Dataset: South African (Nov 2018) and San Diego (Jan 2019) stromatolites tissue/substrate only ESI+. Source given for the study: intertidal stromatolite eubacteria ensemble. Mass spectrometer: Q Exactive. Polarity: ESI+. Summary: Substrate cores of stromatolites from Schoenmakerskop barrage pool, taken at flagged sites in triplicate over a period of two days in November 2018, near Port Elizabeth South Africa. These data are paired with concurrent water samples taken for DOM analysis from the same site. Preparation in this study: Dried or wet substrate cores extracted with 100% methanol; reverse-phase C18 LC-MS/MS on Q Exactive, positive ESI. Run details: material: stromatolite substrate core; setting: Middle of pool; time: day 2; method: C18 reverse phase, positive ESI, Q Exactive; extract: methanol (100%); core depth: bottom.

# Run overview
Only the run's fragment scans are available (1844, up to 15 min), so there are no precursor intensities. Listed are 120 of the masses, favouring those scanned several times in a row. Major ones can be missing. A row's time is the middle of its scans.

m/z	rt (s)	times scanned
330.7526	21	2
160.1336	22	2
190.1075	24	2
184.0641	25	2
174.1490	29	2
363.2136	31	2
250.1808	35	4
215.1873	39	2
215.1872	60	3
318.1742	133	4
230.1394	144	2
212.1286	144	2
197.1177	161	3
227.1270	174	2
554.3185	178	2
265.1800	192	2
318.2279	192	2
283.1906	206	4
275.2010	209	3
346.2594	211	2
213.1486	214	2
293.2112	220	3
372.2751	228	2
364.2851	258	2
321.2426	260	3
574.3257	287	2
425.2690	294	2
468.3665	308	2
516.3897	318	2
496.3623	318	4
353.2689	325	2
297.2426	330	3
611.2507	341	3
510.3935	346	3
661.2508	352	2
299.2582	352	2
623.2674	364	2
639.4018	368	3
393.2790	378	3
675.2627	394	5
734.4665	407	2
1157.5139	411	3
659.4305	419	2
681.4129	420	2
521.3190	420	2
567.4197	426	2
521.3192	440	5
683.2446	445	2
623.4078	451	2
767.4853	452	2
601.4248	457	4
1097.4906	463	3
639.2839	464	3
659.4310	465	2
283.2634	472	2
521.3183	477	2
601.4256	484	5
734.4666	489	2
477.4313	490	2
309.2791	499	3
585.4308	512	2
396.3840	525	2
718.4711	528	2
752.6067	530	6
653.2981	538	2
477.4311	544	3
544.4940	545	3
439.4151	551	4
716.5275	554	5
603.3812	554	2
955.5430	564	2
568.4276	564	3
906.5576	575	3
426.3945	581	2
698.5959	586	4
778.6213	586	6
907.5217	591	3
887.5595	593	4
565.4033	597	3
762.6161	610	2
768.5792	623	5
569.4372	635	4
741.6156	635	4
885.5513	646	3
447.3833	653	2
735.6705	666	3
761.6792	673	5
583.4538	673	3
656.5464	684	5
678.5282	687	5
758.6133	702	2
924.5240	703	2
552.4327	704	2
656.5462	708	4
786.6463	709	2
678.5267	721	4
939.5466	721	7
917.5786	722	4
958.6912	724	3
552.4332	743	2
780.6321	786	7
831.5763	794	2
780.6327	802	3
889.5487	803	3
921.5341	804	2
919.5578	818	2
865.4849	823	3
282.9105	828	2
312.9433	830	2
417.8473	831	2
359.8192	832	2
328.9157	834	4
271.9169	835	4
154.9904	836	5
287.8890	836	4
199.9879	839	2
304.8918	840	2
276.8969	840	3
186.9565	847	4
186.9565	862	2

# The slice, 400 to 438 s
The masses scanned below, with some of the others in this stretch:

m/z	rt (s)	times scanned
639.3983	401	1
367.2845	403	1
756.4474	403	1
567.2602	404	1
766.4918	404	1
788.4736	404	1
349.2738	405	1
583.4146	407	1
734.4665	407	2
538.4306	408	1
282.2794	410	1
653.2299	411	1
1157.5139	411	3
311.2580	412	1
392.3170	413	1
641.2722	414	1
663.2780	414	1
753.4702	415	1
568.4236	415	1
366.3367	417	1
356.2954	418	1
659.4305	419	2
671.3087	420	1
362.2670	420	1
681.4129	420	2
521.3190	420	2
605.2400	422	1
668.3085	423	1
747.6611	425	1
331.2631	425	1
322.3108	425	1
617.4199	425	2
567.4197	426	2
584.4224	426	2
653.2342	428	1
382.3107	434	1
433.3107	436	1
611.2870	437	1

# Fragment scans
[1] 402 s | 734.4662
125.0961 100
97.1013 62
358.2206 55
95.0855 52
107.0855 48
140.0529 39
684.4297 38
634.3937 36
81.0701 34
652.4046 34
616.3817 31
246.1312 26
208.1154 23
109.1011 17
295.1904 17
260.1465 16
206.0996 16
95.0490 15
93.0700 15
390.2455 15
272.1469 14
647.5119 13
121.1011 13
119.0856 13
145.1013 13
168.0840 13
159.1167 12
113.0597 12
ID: Formula candidates: C41H68NO8S+ 0.09. Low-mass fragments fit 159.1167 C12H15+, 145.1013 C11H13+, 125.0961 C8H13O+, 121.1011 C9H13+, 119.0856 C9H11+, 109.1011 C8H13+, 107.0855 C8H11+, 97.1013 C7H13+, 95.0855 C7H11+, 93.0700 C7H9+, 81.0701 C6H9+.

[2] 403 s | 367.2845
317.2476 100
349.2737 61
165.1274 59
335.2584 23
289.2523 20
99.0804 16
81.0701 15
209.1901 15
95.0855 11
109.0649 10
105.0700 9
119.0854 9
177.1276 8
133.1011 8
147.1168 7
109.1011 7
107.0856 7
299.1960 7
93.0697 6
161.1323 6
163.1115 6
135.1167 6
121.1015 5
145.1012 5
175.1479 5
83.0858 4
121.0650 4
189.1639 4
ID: The ion is C22H39O4+.
Peak formulas, by exact mass:
349.2737 C22H37O3+ loss of H2O
335.2584 C21H35O3+ loss of CH4O
317.2476 C21H33O2+
289.2523 C20H33O+ loss of C2H6O3
209.1901 C14H25O+
189.1639 C14H21+
177.1276 C12H17O+
175.1479 C13H19+
165.1274 C11H17O+
163.1115 C11H15O+
161.1323 C12H17+
147.1168 C11H15+
145.1012 C11H13+
135.1167 C10H15+
133.1011 C10H13+
121.1015 C9H13+
121.0650 C8H9O+
119.0854 C9H11+
109.1011 C8H13+
109.0649 C7H9O+
107.0856 C8H11+
105.0700 C8H9+
99.0804 C6H11O+
95.0855 C7H11+
93.0697 C7H9+
83.0858 C6H11+
81.0701 C6H9+

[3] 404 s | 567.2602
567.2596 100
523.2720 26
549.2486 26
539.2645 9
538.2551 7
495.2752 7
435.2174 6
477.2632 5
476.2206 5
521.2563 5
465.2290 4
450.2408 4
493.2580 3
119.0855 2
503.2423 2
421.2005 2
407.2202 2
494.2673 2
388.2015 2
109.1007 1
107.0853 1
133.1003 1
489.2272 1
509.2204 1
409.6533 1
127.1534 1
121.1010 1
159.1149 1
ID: C33H35N4O5+; most likely C33H34N4O5 as [M+H]+. No structure assigned. Class: Tetrapyrroles and derivatives.
Peak formulas, by exact mass:
567.2596 C33H35N4O5+ precursor
549.2486 C33H33N4O4+ loss of H2O
539.2645 C32H35N4O4+ loss of CO
523.2720 C32H35N4O3+ loss of CO2
521.2563 C32H33N4O3+ loss of CH2O2
495.2752 C31H35N4O2+ loss of C2O3
489.2272 C31H29N4O2+ loss of C2H6O3
465.2290 C29H29N4O2+
421.2005 C26H29O5+
388.2015 C24H26N3O2+
121.1010 C9H13+
119.0855 C9H11+
109.1007 C8H13+
107.0853 C8H11+
Chance of each structure for C33H34N4O5 [M+H]+:
C=Cc1c2[nH]c(c1C)C=C1NC(=C3c4[nH]c(c(C)c4C(=O)C3C(=O)O)C=c3[nH]c(c(C)c3C)=C2)C(CCC(=O)O)C1C: 8%
C=CC1=c2cc(C)c([nH]2)=Cc2[nH]c(c(CCC(=O)O)c2C)C=c2[nH]c(c(C)c2CCC(=O)O)=C(C=O)c2cc(C)c1[nH]2: 4%
other: 88%

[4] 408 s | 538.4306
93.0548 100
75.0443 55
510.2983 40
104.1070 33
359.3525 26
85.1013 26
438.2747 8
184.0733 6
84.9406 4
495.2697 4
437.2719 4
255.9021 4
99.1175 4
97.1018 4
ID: The ion is C28H60NO8+. Class: Glycerolipids.
Peak formulas, by exact mass:
359.3525 C22H47O3+
93.0548 C3H9O3+
85.1013 C6H13+
75.0443 C3H7O2+

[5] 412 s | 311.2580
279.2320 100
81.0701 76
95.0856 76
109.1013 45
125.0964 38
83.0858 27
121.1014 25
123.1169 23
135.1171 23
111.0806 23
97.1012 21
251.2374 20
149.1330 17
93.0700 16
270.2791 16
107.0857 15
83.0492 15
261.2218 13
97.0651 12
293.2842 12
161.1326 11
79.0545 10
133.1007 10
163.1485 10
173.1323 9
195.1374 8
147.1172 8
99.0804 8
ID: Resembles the [M+H]+ spectrum of FA 16:1 methyl ester (m/z 269.2475); the precursor differs by +C2H2O. 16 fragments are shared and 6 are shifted. That gives C19H34O3 ([M+H]+). The link is tentative.
Peak formulas, by exact mass:
279.2320 C18H31O2+ loss of CH4O
261.2218 C18H29O+
195.1374 C12H19O2+
163.1485 C12H19+
149.1330 C11H17+
135.1171 C10H15+
125.0964 C8H13O+
123.1169 C9H15+
121.1014 C9H13+
111.0806 C7H11O+
109.1013 C8H13+
107.0857 C8H11+
99.0804 C6H11O+
97.1012 C7H13+
97.0651 C6H9O+
95.0856 C7H11+
93.0700 C7H9+
83.0858 C6H11+
83.0492 C5H7O+
81.0701 C6H9+

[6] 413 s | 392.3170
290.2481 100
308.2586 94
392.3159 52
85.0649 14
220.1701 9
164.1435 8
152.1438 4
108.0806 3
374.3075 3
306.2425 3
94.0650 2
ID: C24H42NO3+; most likely C24H41NO3 as [M+H]+. No structure assigned.
Peak formulas, by exact mass:
392.3159 C24H42NO3+ precursor
308.2586 C19H34NO2+ loss of C5H8O
290.2481 C19H32NO+
220.1701 C14H22NO+
164.1435 C11H18N+
152.1438 C10H18N+
85.0649 C5H9O+

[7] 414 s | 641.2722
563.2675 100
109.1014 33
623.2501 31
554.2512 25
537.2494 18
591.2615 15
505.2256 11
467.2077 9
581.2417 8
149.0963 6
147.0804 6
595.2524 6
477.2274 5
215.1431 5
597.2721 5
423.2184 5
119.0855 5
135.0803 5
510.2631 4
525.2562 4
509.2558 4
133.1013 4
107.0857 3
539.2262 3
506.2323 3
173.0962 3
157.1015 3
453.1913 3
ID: Low-mass fragments fit 149.0963 C10H13O+, 109.1014 C8H13+.

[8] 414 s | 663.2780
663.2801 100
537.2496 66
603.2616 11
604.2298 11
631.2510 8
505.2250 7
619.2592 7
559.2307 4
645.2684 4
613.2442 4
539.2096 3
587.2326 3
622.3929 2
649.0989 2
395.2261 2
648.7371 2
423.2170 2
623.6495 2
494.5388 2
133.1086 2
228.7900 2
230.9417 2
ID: Formula candidates: C35H44NaO11+ 0.37. Losses from the precursor: CH4O to 631.2510.

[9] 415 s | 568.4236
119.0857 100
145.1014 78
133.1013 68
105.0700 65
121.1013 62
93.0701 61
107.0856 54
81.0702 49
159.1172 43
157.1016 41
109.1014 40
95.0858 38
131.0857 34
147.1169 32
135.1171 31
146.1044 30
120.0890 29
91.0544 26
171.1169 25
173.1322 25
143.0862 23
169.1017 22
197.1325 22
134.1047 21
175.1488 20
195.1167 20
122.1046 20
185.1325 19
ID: Best ion formula, uncertain: C40H55O2+. The selected precursor is its M+1 isotope peak.

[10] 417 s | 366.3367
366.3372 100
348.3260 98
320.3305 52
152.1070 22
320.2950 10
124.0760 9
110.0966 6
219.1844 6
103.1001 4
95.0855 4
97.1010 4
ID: The ion is C23H44NO2+.
Peak formulas, by exact mass:
366.3372 C23H44NO2+ precursor
348.3260 C23H42NO+ loss of H2O
320.3305 C22H42N+ loss of CH2O2
320.2950 C21H38NO+ loss of C2H6O
152.1070 C9H14NO+
124.0760 C7H10NO+
110.0966 C7H12N+
97.1010 C7H13+
95.0855 C7H11+

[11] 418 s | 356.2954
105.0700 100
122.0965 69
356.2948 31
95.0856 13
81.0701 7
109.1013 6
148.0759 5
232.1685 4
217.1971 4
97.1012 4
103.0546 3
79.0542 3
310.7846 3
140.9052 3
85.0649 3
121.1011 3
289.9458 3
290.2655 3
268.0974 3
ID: C24H38NO+; most likely C24H37NO as [M+H]+. No structure assigned. Class: Fatty Acyls.
Peak formulas, by exact mass:
356.2948 C24H38NO+ precursor
148.0759 C9H10NO+
122.0965 C8H12N+
109.1013 C8H13+
105.0700 C8H9+
95.0856 C7H11+
81.0701 C6H9+

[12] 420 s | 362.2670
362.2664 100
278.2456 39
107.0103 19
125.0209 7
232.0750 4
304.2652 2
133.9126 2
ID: C20H37NNaO3+; most likely C20H37NO3 as [M+Na]+. No structure assigned.
Peak formulas, by exact mass:
362.2664 C20H37NNaO3+ precursor
304.2652 C20H34NO+
278.2456 C16H33NNaO+ loss of C4H4O2
125.0209 C4H6NaO3+
107.0103 C4H4NaO2+

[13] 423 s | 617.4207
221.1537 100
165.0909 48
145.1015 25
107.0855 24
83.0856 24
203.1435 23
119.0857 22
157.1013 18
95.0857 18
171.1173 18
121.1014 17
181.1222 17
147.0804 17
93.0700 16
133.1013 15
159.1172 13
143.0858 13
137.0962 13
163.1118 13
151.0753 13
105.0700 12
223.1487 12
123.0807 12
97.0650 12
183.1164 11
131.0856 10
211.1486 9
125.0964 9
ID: C40H57O5+; most likely C40H56O5 as [M+H]+. No structure assigned. Class: Prenol lipids.
Peak formulas, by exact mass:
223.1487 C17H19+
221.1537 C14H21O2+
211.1486 C16H19+
203.1435 C14H19O+
183.1164 C14H15+
181.1222 C11H17O2+
171.1173 C13H15+
165.0909 C10H13O2+
163.1118 C11H15O+
159.1172 C12H15+
157.1013 C12H13+
151.0753 C9H11O2+
147.0804 C10H11O+
145.1015 C11H13+
143.0858 C11H11+
137.0962 C9H13O+
133.1013 C10H13+
131.0856 C10H11+
125.0964 C8H13O+
123.0807 C8H11O+
121.1014 C9H13+
119.0857 C9H11+
107.0855 C8H11+
105.0700 C8H9+
97.0650 C6H9O+
95.0857 C7H11+
93.0700 C7H9+
83.0856 C6H11+

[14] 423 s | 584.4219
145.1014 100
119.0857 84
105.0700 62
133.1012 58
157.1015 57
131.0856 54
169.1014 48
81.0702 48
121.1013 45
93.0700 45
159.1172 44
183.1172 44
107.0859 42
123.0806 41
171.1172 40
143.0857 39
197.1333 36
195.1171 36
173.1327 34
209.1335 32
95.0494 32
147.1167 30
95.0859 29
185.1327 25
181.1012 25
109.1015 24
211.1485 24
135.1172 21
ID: Formula candidates: C38H54N3O2+ 0.13. Low-mass fragments fit 173.1327 C13H17+, 171.1172 C13H15+, 169.1014 C13H13+, 159.1172 C12H15+, 157.1015 C12H13+, 147.1167 C11H15+, 145.1014 C11H13+, 143.0857 C11H11+, 135.1172 C10H15+, 133.1012 C10H13+, 131.0856 C10H11+, 123.0806 C8H11O+, 121.1013 C9H13+, 119.0857 C9H11+, 109.1015 C8H13+, 107.0859 C8H11+, 105.0700 C8H9+, 95.0859 C7H11+, 95.0494 C6H7O+, 93.0700 C7H9+, 81.0702 C6H9+.

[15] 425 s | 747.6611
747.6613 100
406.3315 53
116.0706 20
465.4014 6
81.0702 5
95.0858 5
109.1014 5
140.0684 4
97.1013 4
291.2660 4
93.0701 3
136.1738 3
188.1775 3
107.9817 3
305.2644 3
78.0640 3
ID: Formula candidates: C46H87N2O5+ 0.42. Low-mass fragments fit 116.0706 C5H10NO2+, 109.1014 C8H13+, 97.1013 C7H13+, 95.0858 C7H11+, 93.0701 C7H9+, 81.0702 C6H9+.

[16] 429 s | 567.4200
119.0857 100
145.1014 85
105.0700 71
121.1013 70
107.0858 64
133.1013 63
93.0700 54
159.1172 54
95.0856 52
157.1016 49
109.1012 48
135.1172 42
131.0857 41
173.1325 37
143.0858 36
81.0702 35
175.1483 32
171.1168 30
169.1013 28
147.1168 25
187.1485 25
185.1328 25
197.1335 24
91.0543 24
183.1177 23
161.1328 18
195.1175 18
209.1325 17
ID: The ion is C40H55O2+. Class: Prenol lipids.
Peak formulas, by exact mass:
209.1325 C16H17+
197.1335 C15H17+
195.1175 C15H15+
187.1485 C14H19+
185.1328 C14H17+
183.1177 C14H15+
175.1483 C13H19+
173.1325 C13H17+
171.1168 C13H15+
169.1013 C13H13+
161.1328 C12H17+
159.1172 C12H15+
157.1016 C12H13+
147.1168 C11H15+
145.1014 C11H13+
143.0858 C11H11+
135.1172 C10H15+
133.1013 C10H13+
131.0857 C10H11+
121.1013 C9H13+
119.0857 C9H11+
109.1012 C8H13+
107.0858 C8H11+
105.0700 C8H9+
95.0856 C7H11+
93.0700 C7H9+
91.0543 C7H7+
81.0702 C6H9+

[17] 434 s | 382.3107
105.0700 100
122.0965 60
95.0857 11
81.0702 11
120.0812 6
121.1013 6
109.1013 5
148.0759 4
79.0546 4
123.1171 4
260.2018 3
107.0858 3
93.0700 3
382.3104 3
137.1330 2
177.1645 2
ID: C26H40NO+; most likely C26H39NO as [M+H]+. No structure assigned. Class: Fatty Acyls.
Peak formulas, by exact mass:
382.3104 C26H40NO+ precursor
148.0759 C9H10NO+
122.0965 C8H12N+
121.1013 C9H13+
120.0812 C8H10N+
109.1013 C8H13+
105.0700 C8H9+
95.0857 C7H11+
81.0702 C6H9+
79.0546 C6H7+

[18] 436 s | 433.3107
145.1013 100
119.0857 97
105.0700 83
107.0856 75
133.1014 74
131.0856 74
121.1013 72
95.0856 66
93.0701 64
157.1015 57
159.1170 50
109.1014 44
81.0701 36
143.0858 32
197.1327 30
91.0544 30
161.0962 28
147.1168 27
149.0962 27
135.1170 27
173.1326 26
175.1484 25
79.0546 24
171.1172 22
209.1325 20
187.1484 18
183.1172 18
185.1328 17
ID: The ion is C30H41O2+.
Peak formulas, by exact mass:
209.1325 C16H17+
197.1327 C15H17+
187.1484 C14H19+
185.1328 C14H17+
183.1172 C14H15+
175.1484 C13H19+
173.1326 C13H17+
171.1172 C13H15+
161.0962 C11H13O+
159.1170 C12H15+
157.1015 C12H13+
149.0962 C10H13O+
147.1168 C11H15+
145.1013 C11H13+
143.0858 C11H11+
135.1170 C10H15+
133.1014 C10H13+
131.0856 C10H11+
121.1013 C9H13+
119.0857 C9H11+
109.1014 C8H13+
107.0856 C8H11+
105.0700 C8H9+
95.0856 C7H11+
93.0701 C7H9+
91.0544 C7H7+
81.0701 C6H9+
79.0546 C6H7+

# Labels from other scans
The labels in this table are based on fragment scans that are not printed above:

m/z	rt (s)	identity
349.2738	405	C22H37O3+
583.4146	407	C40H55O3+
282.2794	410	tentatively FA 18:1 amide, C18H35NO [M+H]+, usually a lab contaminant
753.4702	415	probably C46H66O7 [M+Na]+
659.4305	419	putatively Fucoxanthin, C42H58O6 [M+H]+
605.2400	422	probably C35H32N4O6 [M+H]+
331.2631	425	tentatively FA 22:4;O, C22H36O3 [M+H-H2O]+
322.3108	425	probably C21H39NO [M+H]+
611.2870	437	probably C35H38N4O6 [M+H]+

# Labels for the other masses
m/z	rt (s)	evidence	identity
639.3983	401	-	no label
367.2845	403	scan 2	C22H39O4+
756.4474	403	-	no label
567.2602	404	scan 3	probably C33H34N4O5 [M+H]+
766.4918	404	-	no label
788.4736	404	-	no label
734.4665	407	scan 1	no label
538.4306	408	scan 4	C28H60NO8+
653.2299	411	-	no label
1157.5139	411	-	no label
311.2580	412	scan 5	probably C19H34O3 [M+H]+
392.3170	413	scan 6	probably C24H41NO3 [M+H]+
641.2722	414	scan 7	no label
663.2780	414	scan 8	no label
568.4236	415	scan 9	perhaps an isotope peak of C40H55O2+
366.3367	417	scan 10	C23H44NO2+
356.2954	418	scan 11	probably C24H37NO [M+H]+
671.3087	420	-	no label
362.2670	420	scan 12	probably C20H37NO3 [M+Na]+
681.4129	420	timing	probably [M+Na]+ of the molecule that gives 659.4305 (putatively Fucoxanthin)
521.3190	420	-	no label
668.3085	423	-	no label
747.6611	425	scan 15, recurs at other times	no label (perhaps background, or a peak's tail)
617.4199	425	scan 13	probably C40H56O5 [M+H]+
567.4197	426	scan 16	C40H55O2+
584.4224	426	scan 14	no label
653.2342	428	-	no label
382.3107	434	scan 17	probably C26H39NO [M+H]+
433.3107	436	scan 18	C30H41O2+

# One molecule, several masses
- At 419 s, 2 masses probably come from one molecule, putatively Fucoxanthin (C42H58O6): 659.4305 [M+H]+ and 681.4129 [M+Na]+.